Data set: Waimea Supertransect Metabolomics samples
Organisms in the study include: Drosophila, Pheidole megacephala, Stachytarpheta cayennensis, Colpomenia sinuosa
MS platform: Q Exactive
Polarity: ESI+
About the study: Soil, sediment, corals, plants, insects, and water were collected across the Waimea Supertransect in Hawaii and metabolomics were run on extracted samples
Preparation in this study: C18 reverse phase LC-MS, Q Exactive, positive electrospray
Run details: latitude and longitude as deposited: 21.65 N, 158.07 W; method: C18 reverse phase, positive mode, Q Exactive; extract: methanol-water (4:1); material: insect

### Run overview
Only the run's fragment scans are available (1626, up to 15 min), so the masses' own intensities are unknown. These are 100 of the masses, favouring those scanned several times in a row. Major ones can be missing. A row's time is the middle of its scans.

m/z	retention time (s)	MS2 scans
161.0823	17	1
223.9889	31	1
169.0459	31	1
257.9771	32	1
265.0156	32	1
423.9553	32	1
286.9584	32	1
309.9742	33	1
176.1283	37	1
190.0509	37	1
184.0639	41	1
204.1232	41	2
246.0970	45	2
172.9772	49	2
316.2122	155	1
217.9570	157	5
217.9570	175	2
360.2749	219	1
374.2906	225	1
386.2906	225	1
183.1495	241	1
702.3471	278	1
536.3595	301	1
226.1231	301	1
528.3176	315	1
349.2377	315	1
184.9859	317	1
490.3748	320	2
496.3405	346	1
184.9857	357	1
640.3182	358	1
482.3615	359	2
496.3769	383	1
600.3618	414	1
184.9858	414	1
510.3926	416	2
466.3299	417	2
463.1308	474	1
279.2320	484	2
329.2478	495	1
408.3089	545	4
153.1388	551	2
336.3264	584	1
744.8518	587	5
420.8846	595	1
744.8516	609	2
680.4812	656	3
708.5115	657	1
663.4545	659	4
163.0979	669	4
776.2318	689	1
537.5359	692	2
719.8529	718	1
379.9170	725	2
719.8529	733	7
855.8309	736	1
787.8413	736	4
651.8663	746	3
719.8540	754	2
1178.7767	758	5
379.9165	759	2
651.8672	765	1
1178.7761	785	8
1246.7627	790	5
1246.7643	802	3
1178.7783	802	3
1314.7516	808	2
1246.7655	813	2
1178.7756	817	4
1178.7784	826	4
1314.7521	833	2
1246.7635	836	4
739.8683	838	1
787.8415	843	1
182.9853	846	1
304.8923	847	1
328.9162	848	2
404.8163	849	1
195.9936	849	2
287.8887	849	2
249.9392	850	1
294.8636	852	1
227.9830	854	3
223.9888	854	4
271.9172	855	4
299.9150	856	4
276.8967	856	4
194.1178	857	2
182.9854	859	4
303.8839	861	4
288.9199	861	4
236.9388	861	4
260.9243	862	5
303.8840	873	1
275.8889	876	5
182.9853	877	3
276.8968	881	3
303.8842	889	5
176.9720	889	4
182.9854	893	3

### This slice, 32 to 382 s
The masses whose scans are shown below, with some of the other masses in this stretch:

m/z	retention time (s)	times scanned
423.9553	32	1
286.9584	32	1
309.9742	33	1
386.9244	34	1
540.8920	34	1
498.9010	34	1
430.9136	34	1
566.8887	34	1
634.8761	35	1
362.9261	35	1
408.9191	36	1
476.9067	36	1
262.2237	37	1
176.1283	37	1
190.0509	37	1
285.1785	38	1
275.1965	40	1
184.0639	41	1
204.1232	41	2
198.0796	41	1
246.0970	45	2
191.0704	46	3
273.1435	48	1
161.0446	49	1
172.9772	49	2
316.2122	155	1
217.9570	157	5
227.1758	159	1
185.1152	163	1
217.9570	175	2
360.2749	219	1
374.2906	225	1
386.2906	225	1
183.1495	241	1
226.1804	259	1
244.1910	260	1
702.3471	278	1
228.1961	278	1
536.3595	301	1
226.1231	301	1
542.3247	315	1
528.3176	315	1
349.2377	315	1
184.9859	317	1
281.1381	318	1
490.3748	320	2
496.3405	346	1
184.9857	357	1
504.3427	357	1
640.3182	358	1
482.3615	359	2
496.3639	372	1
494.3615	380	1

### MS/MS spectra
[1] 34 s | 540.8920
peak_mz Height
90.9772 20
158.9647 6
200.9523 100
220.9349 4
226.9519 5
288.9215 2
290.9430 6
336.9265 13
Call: Reads as inorganic or metal-containing ion.

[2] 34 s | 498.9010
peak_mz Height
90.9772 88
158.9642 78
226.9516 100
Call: Reads as salt cluster ion.

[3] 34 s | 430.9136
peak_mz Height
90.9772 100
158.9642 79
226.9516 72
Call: Reads as salt cluster ion.

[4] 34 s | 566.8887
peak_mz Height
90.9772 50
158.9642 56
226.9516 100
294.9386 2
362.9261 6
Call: Reads as salt cluster ion.

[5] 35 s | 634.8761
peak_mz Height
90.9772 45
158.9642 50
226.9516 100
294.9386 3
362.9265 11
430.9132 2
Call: Reads as salt cluster ion.

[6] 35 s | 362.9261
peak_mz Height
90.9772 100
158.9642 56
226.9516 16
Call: Reads as salt cluster ion.

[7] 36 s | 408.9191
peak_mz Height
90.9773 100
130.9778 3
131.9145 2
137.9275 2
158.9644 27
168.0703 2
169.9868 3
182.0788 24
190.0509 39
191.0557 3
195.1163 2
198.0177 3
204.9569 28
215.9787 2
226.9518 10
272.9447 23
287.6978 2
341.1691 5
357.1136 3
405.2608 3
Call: Reads as inorganic or metal-containing ion.

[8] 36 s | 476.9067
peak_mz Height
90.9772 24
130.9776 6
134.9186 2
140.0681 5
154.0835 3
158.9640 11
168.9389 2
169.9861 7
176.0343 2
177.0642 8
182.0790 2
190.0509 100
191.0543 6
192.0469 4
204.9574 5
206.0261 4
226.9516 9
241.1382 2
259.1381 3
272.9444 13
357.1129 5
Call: Reads as inorganic or metal-containing ion. This scan alone may not settle the call.

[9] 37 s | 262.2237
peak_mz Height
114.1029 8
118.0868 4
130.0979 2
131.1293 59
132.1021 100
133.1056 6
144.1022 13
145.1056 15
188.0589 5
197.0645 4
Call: No annotation.

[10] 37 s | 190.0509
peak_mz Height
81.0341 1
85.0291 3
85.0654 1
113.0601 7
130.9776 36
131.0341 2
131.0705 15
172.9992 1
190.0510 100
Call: Best ion formula, uncertain: C5H13NNaO3S+.
Ranked candidates for C5H13NO3S [M+Na]+: trimethyl(2-sulfoethyl)azanium, C[N+](C)(C)CCS(=O)(=O)[O-]: 0.25; 2-(propylamino)ethanesulfonic acid, CCCNCCS(=O)(=O)O: 0.05; none of these: 0.70
Peaks: 85.0291 C4H5O2+; 130.9776 C2H4NaO3S+ (C3H9N lost); 190.0510 precursor

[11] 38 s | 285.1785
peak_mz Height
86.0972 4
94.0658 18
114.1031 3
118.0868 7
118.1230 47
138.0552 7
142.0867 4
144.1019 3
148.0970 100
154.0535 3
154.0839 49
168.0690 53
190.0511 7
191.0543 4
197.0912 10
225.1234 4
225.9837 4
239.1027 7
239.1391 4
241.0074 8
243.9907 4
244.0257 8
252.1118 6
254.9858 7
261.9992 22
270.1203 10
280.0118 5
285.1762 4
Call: Unknown.

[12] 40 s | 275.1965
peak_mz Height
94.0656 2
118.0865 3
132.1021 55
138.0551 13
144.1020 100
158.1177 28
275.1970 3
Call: Best ion formula, uncertain: C13H27N2O4+. Likely class: Carboxylic acids and derivatives.
Peaks: 132.1021 C6H14NO2+; 138.0551 C7H8NO2+; 144.1020 C7H14NO2+; 158.1177 C8H16NO2+; 275.1970 precursor

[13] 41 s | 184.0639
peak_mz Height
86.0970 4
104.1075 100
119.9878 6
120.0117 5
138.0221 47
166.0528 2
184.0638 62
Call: Composition C5H14NO4S+; not identified further. Likely class: Organic sulfuric acids and derivatives.
Peaks: 104.1075 C5H14NO+ (SO3 lost); 120.0117 C3H6NO2S+; 138.0221 C3H8NO3S+ (C2H6O lost); 184.0638 precursor

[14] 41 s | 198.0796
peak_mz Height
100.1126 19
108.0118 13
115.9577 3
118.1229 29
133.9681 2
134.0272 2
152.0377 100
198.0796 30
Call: Best ion formula, uncertain: C6H16NO4S+.
Peaks: 100.1126 C6H14N+ (H2O4S lost); 108.0118 C2H6NO2S+ (C4H10O2 lost); 118.1229 C6H16NO+ (SO3 lost); 152.0377 C4H10NO3S+ (C2H6O lost); 198.0796 precursor

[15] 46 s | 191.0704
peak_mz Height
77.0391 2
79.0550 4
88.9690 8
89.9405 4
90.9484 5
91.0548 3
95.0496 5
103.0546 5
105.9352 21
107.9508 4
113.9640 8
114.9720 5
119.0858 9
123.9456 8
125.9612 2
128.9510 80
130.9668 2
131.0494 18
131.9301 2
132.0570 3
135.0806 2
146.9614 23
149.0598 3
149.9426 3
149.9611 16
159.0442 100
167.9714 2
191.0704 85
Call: Composition C11H11O3+; not identified further.

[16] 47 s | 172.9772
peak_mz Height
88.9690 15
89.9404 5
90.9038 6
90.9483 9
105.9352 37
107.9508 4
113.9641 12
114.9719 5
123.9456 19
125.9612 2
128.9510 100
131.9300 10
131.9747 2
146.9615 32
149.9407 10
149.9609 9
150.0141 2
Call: Reads as inorganic or metal-containing ion.

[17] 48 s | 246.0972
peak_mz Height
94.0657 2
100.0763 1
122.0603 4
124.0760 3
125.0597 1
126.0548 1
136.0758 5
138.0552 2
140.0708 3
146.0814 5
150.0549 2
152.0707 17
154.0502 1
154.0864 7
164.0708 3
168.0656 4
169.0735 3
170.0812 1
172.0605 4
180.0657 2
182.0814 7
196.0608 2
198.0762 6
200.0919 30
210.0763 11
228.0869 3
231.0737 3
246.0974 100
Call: [M+H]+ of C10H15NO6; best candidate, uncertain: Mycosporine glycine, COC1=C(NCC(=O)O)CC(O)(CO)CC1=O. Likely class: Carboxylic acids and derivatives.
Ranked candidates for C10H15NO6 [M+H]+: Mycosporine glycine, COC1=C(NCC(=O)O)CC(O)(CO)CC1=O: 0.53; none of these: 0.47
Peaks: 94.0657 C6H8N+; 100.0763 C5H10NO+; 122.0603 C7H8NO+; 124.0760 C7H10NO+; 125.0597 C7H9O2+; 126.0548 C6H8NO2+; 136.0758 C8H10NO+; 138.0552 C7H8NO2+; 140.0708 C7H10NO2+; 146.0814 C6H12NO3+; 150.0549 C8H8NO2+; 152.0707 C8H10NO2+ (C2H6O4 lost); 154.0502 C7H8NO3+ (C3H8O3 lost); 154.0864 C8H12NO2+ (C2H4O4 lost); 164.0708 C9H10NO2+; 168.0656 C8H10NO3+ (C2H6O3 lost); 170.0812 C8H12NO3+ (C2H4O3 lost); 172.0605 C7H10NO4+ (C3H6O2 lost); 180.0657 C9H10NO3+; 182.0814 C9H12NO3+ (CH2O2 + H2O lost); 196.0608 C9H10NO4+; 198.0762 C9H12NO4+ (CH4O2 lost); 200.0919 C9H14NO4+ (CH2O2 lost); 210.0763 C10H12NO4+ (2 H2O lost); 228.0869 C10H14NO5+ (H2O lost); 246.0974 precursor

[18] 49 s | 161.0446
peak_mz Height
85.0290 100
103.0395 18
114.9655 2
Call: Ion C6H9O5+, likely [M+H]+ of C6H8O5; structure open.
Peaks: 85.0290 C4H5O2+ (C2H4O3 lost); 103.0395 C4H7O3+ (C2H2O2 lost)

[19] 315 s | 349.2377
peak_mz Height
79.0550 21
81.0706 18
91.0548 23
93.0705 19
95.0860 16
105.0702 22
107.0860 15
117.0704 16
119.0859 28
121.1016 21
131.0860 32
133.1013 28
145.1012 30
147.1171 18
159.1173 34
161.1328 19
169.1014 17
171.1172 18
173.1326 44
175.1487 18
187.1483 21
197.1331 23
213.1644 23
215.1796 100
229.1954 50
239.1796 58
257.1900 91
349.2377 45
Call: Composition C21H33O4+; not identified further.
Peaks: 79.0550 C6H7+; 81.0706 C6H9+; 91.0548 C7H7+; 93.0705 C7H9+; 95.0860 C7H11+; 105.0702 C8H9+; 107.0860 C8H11+; 117.0704 C9H9+; 119.0859 C9H11+; 121.1016 C9H13+; 131.0860 C10H11+; 133.1013 C10H13+; 145.1012 C11H13+; 147.1171 C11H15+; 159.1173 C12H15+; 161.1328 C12H17+; 169.1014 C13H13+; 171.1172 C13H15+; 173.1326 C13H17+; 175.1487 C13H19+; 187.1483 C14H19+; 213.1644 C16H21+; 215.1796 C16H23+; 229.1954 C17H25+; 239.1796 C18H23+; 257.1900 C18H25O+ (C3H8O3 lost); 349.2377 precursor

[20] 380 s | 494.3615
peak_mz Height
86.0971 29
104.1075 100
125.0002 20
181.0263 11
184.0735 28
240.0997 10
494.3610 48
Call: Lipid LPC O-17:1 (C25H52NO6P, [M+H]+); chains and positions are not fixed.
Peaks: 86.0971 C5H12N+; 104.1075 C5H14NO+; 125.0002 C2H6O4P+; 181.0263 C5H10O5P+; 184.0735 C5H15NO4P+; 240.0997 C8H19NO5P+; 494.3610 precursor

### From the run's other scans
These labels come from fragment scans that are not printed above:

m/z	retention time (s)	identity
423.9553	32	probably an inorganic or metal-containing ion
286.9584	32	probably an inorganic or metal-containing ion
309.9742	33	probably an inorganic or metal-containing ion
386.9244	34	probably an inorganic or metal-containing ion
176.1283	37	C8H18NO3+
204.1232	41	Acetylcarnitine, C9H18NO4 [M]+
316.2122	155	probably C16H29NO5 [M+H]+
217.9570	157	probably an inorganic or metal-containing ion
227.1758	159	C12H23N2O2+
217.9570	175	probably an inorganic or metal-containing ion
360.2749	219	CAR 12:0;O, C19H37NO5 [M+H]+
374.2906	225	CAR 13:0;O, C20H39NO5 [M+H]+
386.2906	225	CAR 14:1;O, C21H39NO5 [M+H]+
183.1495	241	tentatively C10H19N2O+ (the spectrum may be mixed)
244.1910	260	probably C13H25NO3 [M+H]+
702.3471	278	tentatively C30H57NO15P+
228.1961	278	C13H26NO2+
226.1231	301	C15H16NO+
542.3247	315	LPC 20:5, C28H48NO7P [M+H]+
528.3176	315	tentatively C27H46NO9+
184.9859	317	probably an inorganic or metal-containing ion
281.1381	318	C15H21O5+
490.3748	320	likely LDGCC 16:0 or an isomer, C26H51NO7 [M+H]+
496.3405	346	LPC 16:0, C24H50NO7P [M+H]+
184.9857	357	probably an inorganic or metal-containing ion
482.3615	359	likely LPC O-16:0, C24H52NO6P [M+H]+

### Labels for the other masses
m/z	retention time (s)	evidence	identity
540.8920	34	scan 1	probably an inorganic or metal-containing ion
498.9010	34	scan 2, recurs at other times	probably a salt cluster ion (perhaps background, or a peak's tail)
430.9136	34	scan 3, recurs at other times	probably a salt cluster ion (perhaps background, or a peak's tail)
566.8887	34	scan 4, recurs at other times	probably a salt cluster ion (perhaps background, or a peak's tail)
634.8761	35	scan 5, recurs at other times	probably a salt cluster ion (perhaps background, or a peak's tail)
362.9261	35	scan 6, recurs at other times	probably a salt cluster ion (perhaps background, or a peak's tail)
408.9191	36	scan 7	probably an inorganic or metal-containing ion
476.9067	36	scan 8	probably an inorganic or metal-containing ion
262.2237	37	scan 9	unknown
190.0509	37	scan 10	tentatively C5H13NNaO3S+
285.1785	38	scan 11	unknown
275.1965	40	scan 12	tentatively C13H27N2O4+
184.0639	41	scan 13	C5H14NO4S+
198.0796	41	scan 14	tentatively C6H16NO4S+
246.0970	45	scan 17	tentatively Mycosporine glycine, C10H15NO6 [M+H]+
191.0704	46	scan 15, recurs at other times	probably C11H11O3+ (perhaps background, or a peak's tail)
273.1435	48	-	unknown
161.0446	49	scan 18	probably C6H8O5 [M+H]+
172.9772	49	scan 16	probably an inorganic or metal-containing ion
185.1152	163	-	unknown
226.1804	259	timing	probably [M+H-H2O]+ of the molecule that gives 244.1910 (C13H25NO3)
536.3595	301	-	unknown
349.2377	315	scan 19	C21H33O4+
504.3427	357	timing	probably [M+Na]+ of the molecule that gives 482.3615 (likely LPC O-16:0)
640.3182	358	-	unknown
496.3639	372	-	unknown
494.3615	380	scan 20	LPC O-17:1, C25H52NO6P [M+H]+

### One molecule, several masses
- At 260 s, 2 masses probably come from one molecule, C13H25NO3: 244.1910 [M+H]+ and 226.1804 [M+H-H2O]+.
- At 359 s, 2 masses probably come from one molecule, likely LPC O-16:0 (C24H52NO6P): 482.3615 [M+H]+ and 504.3427 [M+Na]+.